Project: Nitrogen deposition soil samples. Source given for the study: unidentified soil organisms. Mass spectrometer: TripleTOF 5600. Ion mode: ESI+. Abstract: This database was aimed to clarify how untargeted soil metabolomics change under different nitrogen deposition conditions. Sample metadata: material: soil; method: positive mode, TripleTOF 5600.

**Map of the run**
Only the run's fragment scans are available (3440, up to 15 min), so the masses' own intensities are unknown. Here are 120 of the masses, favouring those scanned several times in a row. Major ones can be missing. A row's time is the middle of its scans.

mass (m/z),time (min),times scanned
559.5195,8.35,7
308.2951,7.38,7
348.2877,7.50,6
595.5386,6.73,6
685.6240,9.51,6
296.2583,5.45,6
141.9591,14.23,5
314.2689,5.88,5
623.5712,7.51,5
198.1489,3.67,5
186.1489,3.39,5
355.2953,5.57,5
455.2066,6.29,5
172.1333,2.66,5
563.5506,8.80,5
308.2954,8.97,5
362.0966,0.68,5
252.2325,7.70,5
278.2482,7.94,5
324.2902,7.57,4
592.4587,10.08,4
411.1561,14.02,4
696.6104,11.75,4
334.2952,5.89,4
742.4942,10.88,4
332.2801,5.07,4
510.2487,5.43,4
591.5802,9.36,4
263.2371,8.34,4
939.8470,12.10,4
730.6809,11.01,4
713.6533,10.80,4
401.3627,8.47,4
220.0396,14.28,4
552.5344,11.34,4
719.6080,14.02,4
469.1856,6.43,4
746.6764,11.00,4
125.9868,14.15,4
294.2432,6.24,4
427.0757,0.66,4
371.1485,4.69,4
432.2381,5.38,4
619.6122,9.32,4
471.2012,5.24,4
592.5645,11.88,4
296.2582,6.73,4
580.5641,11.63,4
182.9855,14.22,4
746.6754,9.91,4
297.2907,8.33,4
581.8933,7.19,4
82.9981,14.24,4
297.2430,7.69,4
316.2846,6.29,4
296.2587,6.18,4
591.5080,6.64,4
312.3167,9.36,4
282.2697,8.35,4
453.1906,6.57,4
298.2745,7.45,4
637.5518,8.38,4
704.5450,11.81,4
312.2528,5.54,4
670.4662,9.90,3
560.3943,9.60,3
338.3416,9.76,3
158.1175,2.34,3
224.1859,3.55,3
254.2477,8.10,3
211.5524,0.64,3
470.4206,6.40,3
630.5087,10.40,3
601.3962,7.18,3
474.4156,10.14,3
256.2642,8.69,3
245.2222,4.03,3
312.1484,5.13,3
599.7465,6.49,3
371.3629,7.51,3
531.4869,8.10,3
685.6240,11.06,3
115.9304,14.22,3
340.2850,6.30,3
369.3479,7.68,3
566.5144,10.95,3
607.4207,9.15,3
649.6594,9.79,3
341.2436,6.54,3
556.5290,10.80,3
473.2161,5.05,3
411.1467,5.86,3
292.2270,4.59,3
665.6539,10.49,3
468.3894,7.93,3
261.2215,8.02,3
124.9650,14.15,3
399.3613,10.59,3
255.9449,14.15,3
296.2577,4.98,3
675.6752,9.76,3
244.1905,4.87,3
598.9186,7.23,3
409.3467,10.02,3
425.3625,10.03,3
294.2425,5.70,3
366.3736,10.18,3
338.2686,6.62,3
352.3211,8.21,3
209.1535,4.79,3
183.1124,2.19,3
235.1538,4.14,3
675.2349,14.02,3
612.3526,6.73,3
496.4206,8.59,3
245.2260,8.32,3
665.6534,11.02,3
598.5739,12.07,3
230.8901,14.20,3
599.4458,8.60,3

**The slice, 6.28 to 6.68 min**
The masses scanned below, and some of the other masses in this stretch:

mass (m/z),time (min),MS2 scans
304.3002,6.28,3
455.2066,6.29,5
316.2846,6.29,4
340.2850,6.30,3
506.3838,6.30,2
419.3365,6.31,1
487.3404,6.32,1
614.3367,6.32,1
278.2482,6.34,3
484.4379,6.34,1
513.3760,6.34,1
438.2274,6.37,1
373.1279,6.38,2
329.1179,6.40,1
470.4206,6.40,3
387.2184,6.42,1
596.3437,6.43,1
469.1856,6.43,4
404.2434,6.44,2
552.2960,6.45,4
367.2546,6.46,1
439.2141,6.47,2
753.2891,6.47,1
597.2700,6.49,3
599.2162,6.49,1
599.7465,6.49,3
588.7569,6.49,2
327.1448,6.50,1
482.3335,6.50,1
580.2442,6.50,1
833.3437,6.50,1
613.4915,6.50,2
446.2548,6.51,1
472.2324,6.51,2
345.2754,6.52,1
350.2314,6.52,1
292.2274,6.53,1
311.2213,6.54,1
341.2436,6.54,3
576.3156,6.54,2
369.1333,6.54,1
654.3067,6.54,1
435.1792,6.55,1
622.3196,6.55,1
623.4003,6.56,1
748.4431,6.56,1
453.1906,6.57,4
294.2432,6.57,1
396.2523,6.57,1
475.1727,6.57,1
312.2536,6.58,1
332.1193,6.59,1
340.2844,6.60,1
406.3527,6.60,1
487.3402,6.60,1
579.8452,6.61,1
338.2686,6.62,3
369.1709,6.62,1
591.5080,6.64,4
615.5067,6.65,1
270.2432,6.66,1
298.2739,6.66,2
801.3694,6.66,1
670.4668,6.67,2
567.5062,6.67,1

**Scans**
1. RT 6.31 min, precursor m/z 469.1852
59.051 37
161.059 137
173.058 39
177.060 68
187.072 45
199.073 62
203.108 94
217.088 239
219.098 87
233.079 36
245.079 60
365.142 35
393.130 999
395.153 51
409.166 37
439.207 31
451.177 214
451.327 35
Neutral losses: H2O to 451.177. Tentative formulas, best first: C25H26N4NaO4+ 0.08.

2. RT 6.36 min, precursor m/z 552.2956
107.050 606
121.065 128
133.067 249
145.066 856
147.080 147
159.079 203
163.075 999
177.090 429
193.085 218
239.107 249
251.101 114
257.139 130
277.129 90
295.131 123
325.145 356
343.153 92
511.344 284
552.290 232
Ion formula probably C32H42NO7+.
Peaks: 552.290 C32H42NO7+ (precursor); 343.153 C20H23O5+; 325.145 C20H21O4+; 295.131 C19H19O3+; 277.129 C12H21O7+; 257.139 C13H21O5+; 239.107 C16H15O2+; 193.085 C11H13O3+; 177.090 C11H13O2+; 163.075 C10H11O2+; 159.079 C11H11O+; 147.080 C10H11O+; 145.066 C10H9O+; 121.065 C8H9O+; 107.050 C7H7O+

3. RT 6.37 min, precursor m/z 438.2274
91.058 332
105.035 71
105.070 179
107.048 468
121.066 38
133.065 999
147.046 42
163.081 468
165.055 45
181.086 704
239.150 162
Ion formula probably C26H32NO5+.
Peaks: 181.086 C10H13O3+; 165.055 C9H9O3+; 133.065 C9H9O+; 107.048 C7H7O+; 105.070 C8H9+; 105.035 C7H5O+

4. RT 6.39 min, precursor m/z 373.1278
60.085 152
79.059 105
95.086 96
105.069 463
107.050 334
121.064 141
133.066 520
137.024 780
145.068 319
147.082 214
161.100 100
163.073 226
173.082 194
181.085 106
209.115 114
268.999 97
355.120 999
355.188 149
Ion formula probably C20H21O7+.
Peaks: 355.120 C20H19O6+ loss of H2O; 181.085 C10H13O3+; 173.082 C8H13O4+; 137.024 C7H5O3+; 133.066 C9H9O+; 121.064 C8H9O+; 107.050 C7H7O+; 105.069 C8H9+; 95.086 C7H11+

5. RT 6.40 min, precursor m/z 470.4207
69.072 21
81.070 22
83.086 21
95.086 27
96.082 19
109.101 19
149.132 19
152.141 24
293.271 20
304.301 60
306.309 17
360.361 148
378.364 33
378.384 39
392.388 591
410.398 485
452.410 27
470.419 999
Likely formula C28H55NO4 ([M+H]+, ion C28H56NO4+).
Peaks: 470.419 C28H56NO4+ (precursor); 452.410 C28H54NO3+ loss of H2O; 410.398 C26H52NO2+ loss of C2H4O2; 392.388 C26H50NO+ loss of C2H6O3; 360.361 C25H46N+; 95.086 C7H11+

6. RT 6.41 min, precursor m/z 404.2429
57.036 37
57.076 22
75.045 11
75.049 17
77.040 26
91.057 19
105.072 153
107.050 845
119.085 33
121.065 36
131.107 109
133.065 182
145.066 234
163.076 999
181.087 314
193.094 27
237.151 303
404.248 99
Ion formula C23H34NO5+; adduct and structure open.
Peaks: 404.248 C23H34NO5+ (precursor); 181.087 C10H13O3+; 163.076 C10H11O2+; 145.066 C10H9O+; 133.065 C9H9O+; 131.107 C7H15O2+; 107.050 C7H7O+

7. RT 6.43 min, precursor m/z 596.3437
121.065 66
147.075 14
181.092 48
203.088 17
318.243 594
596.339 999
Ion formula probably C31H50NO10+. This scan alone may not settle the call.
Ranked candidates for C31H49NO10 [M+H]+: Oxycodegol, COCCOCCOCCOCCOCCOCCOC1CCC2(O)C3Cc4ccc(OC)c5c4C2(CCN3C)C1O5 (0.33); other (0.67)
Peaks: 596.339 C31H50NO10+ (precursor); 318.243 C20H32NO2+; 121.065 C8H9O+

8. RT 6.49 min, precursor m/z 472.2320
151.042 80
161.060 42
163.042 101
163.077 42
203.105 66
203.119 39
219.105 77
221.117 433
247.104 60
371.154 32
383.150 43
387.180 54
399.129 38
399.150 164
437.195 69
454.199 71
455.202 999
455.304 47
Likely formula C26H30O7 ([M+NH4]+, ion C26H34NO7+).

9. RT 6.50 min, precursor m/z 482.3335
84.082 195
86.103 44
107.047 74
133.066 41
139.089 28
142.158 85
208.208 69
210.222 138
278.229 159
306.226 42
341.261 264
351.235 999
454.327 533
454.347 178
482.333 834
By mass alone: 142.158 C9H20N+, 84.082 C5H10N+.

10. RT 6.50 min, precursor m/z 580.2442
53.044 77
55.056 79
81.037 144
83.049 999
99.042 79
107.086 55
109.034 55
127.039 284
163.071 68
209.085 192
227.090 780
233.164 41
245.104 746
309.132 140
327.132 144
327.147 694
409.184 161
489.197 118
By mass alone: 107.086 C8H11+, 55.056 C4H7+.

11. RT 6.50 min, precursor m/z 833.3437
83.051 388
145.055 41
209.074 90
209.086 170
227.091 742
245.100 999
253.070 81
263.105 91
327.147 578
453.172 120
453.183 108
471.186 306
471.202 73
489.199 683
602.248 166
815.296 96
Ion formula probably C38H57O20+.
Peaks: 489.199 C22H33O12+; 471.202 C26H31O8+; 471.186 C22H31O11+; 327.147 C16H23O7+; 263.105 C18H15O2+; 253.070 C12H13O6+; 227.091 C11H15O5+; 83.051 C5H7O+

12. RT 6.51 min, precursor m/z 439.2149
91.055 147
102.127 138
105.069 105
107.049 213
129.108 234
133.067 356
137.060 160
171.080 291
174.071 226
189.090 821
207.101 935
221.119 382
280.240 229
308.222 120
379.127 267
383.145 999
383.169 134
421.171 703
By mass alone: 102.127 C6H16N+, 91.055 C7H7+.

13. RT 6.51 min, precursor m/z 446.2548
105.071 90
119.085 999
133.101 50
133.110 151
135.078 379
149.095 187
Likely formula C25H32O6 ([M+NH4]+, ion C25H36NO6+).
Ranked candidates for C25H32O6 [M+NH4]+: Cc1ccc(C2OC(C(O)CO)C3OC(c4ccc(C)c(C)c4)OC(C)C3O2)cc1C (0.13); Cc1ccc(C2OC3COC(c4ccc(C(C)C)cc4)OC3C(C(O)CO)O2)cc1C (0.09); Cc1ccc(C2OCC3OC(c4ccc(C(C)C)cc4)OC(C(O)CO)C3O2)cc1C (0.05); other (0.73)
Peaks: 149.095 C10H13O+; 133.101 C10H13+; 119.085 C9H11+; 105.071 C8H9+

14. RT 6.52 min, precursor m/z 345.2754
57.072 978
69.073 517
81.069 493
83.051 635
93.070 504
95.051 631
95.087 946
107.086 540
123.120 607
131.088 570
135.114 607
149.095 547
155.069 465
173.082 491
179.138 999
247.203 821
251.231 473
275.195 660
By mass alone: 107.086 C8H11+, 95.087 C7H11+, 93.070 C7H9+.

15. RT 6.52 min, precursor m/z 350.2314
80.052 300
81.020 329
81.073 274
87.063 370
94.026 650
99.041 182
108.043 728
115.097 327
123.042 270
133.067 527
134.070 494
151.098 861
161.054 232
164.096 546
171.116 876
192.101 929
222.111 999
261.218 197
By mass alone: 115.097 C4H11N4+.

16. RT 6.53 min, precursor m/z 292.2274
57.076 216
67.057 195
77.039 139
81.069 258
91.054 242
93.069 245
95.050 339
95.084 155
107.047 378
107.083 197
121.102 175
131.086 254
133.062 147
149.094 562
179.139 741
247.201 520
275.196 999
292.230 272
Ion formula C18H30NO2+; adduct and structure open. This scan alone may not settle the call. Some main peaks are unassigned, so the spectrum may be mixed.

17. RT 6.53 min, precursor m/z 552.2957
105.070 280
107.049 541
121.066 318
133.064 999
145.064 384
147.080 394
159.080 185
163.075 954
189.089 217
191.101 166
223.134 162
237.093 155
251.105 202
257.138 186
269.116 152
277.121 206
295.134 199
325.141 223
By mass alone: 105.070 C8H9+.

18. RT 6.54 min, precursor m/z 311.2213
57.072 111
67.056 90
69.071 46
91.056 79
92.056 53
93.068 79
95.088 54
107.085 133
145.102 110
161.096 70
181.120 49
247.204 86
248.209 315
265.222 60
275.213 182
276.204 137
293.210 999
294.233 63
Likely formula C18H30O4 ([M+H]+, ion C18H31O4+).
Peaks: 293.210 C18H29O3+ loss of H2O; 247.204 C17H27O+ loss of CH2O2 + H2O; 161.096 C11H13O+; 145.102 C11H13+; 107.085 C8H11+; 91.056 C7H7+; 69.071 C5H9+

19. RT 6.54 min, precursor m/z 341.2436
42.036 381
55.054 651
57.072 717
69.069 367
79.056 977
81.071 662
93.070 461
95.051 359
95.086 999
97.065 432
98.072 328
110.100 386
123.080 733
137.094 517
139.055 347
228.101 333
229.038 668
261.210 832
By mass alone: 95.086 C7H11+, 93.070 C7H9+, 81.071 C6H9+, 79.056 C6H7+, 69.069 C5H9+, 55.054 C4H7+. Tentative formulas, best first: C18H33N2O4+ 0.27.

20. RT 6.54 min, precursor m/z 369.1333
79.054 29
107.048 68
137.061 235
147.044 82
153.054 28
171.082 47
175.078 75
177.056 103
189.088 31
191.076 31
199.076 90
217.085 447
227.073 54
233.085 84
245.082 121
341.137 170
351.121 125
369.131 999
Likely formula C21H20O6 ([M+H]+, ion C21H21O6+).
Peaks: 369.131 C21H21O6+ (precursor); 351.121 C21H19O5+ loss of H2O; 341.137 C20H21O5+ loss of CO; 245.082 C14H13O4+; 217.085 C13H13O3+; 199.076 C13H11O2+; 153.054 C8H9O3+; 147.044 C9H7O2+; 137.061 C8H9O2+; 107.048 C7H7O+; 79.054 C6H7+

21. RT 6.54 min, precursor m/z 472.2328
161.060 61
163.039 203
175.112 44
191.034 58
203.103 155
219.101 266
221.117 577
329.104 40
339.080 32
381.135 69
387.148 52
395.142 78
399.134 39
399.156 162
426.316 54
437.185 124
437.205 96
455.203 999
Likely formula C26H30O7 ([M+NH4]+, ion C26H34NO7+).
Peaks: 455.203 C26H31O7+ loss of NH3; 221.117 C13H17O3+; 219.101 C13H15O3+; 191.034 C10H7O4+; 175.112 C12H15O+; 163.039 C9H7O3+; 161.060 C10H9O2+

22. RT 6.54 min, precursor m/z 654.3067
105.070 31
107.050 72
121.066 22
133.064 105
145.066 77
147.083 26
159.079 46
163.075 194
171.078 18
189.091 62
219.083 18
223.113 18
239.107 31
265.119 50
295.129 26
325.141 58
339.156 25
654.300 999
Likely formula C39H40O8 ([M+NH4]+, ion C39H44NO8+). This scan alone may not settle the call.
Peaks: 654.300 C39H44NO8+ (precursor); 325.141 C20H21O4+; 239.107 C16H15O2+; 223.113 C16H15O+; 219.083 C16H11O+; 189.091 C12H13O2+; 163.075 C10H11O2+; 159.079 C11H11O+; 145.066 C10H9O+; 133.064 C9H9O+; 121.066 C8H9O+; 107.050 C7H7O+; 105.070 C8H9+

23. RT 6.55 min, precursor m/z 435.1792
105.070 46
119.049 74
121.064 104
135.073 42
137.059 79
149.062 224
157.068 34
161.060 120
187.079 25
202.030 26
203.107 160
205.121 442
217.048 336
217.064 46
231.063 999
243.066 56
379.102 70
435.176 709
Tentative formulas, best first: C18H31N2O8S+ 0.11.

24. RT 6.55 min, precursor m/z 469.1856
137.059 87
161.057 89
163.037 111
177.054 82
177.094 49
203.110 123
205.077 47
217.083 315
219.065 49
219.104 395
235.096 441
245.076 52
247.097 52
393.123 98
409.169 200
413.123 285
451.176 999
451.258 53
Ion formula probably C26H29O8+.
Peaks: 451.176 C26H27O7+ loss of H2O; 413.123 C22H21O8+ loss of C4H8; 247.097 C14H15O4+; 235.096 C13H15O4+; 219.104 C13H15O3+; 219.065 C12H11O4+; 177.054 C10H9O3+; 137.059 C8H9O2+

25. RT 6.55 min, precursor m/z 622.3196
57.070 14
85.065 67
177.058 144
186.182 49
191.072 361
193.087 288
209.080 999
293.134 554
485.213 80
Tentatively COc1cc(C(O)C(COC(=O)CC(C)C)Oc2c(OC)cc(C=CCOC(=O)CC(C)C)cc2OC)cc(OC)c1O or a related isomer (C32H44O11, [M+NH4]+).
Ranked candidates for C32H44O11 [M+NH4]+: COc1cc(C(O)C(COC(=O)CC(C)C)Oc2c(OC)cc(C=CCOC(=O)CC(C)C)cc2OC)cc(OC)c1O (0.34); COc1cc(C(OC(=O)CC(C)C)C(C)Oc2c(OC)cc(C(O)C(C)OC(=O)CC(C)C)cc2OC)cc2c1OCO2 (in silico) (0.03); other (0.63)
Peaks: 293.134 C23H17+; 209.080 C11H13O4+; 193.087 C11H13O3+; 191.072 C11H11O3+; 85.065 C5H9O+

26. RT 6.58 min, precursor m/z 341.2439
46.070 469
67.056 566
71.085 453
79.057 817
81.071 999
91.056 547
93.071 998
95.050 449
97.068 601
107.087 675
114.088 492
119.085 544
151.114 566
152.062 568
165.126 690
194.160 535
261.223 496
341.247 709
By mass alone: 107.087 C8H11+, 93.071 C7H9+, 81.071 C6H9+, 71.085 C5H11+.

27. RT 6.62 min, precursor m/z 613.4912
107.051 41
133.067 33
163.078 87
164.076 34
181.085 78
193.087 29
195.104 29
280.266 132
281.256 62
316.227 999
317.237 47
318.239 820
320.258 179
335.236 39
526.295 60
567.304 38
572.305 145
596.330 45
Ion formula probably C36H66N2NaO4+. This scan alone may not settle the call.
Peaks: 318.239 C18H33NNaO2+; 281.256 C15H34N2NaO+; 280.266 C18H34NO+

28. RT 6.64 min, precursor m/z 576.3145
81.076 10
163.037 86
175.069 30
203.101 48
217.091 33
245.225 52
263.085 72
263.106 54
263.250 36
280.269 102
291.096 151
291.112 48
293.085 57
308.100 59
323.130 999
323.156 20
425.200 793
Ion formula probably C31H46NO9+. Some main peaks are unassigned, so the spectrum may be mixed.

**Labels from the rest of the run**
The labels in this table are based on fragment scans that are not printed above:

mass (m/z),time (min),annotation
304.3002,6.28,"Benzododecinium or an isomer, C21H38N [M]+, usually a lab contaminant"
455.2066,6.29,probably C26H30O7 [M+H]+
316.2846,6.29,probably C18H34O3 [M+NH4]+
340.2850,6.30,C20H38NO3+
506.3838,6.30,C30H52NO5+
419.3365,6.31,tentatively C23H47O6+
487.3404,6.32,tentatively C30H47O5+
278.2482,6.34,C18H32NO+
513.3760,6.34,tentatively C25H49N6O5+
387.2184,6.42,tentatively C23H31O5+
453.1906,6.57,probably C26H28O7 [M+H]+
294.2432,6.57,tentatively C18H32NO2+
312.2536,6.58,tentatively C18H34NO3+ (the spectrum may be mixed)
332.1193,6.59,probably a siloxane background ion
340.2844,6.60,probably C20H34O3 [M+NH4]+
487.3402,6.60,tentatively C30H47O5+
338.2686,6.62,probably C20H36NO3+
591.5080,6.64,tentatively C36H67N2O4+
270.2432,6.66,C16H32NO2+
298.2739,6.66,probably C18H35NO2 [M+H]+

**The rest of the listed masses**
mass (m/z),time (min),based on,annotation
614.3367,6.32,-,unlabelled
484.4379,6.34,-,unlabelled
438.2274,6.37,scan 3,tentatively C26H32NO5+
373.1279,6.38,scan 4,tentatively C20H21O7+
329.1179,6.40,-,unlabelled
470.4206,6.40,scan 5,probably C28H55NO4 [M+H]+
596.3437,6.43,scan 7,tentatively C31H50NO10+
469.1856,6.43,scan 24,tentatively C26H29O8+
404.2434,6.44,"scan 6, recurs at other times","C23H34NO5+ (perhaps background, or a peak's tail)"
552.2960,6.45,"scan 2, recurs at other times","tentatively C32H42NO7+ (perhaps background, or a peak's tail)"
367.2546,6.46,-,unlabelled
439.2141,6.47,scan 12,unlabelled
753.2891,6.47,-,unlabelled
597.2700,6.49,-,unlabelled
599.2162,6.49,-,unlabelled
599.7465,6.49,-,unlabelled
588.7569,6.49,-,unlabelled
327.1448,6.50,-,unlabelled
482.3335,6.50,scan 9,unlabelled
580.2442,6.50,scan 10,unlabelled
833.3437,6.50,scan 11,tentatively C38H57O20+
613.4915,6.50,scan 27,tentatively C36H66N2NaO4+
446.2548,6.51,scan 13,probably C25H32O6 [M+NH4]+
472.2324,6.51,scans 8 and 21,probably C26H30O7 [M+NH4]+
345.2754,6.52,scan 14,unlabelled
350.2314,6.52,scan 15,unlabelled
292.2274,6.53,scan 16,probably C18H30NO2+ (the spectrum may be mixed)
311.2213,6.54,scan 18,probably C18H30O4 [M+H]+
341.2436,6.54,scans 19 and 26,unlabelled
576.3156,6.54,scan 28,tentatively C31H46NO9+ (the spectrum may be mixed)
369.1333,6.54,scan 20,probably C21H20O6 [M+H]+
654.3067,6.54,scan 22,probably C39H40O8 [M+NH4]+
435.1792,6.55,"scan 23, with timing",probably [M+H-H2O]+ of the molecule that gives 453.1906 (C26H28O7)
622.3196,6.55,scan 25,"tentatively COc1cc(C(O)C(COC(=O)CC(C)C)Oc2c(OC)cc(C=CCOC(=O)CC(C)C)cc2OC)cc(OC)c1O or an isomer, C32H44O11 [M+NH4]+"
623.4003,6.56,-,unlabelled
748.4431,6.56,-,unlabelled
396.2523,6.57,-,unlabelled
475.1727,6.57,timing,probably [M+Na]+ of the molecule that gives 453.1906 (C26H28O7)
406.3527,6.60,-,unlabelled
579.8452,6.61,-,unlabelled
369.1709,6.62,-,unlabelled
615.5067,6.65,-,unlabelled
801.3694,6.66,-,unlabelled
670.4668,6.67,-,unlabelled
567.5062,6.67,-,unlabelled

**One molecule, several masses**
- At 6.57 min, 3 masses probably come from one molecule, C26H28O7: 453.1906 [M+H]+, 475.1727 [M+Na]+ and 435.1792 [M+H-H2O]+.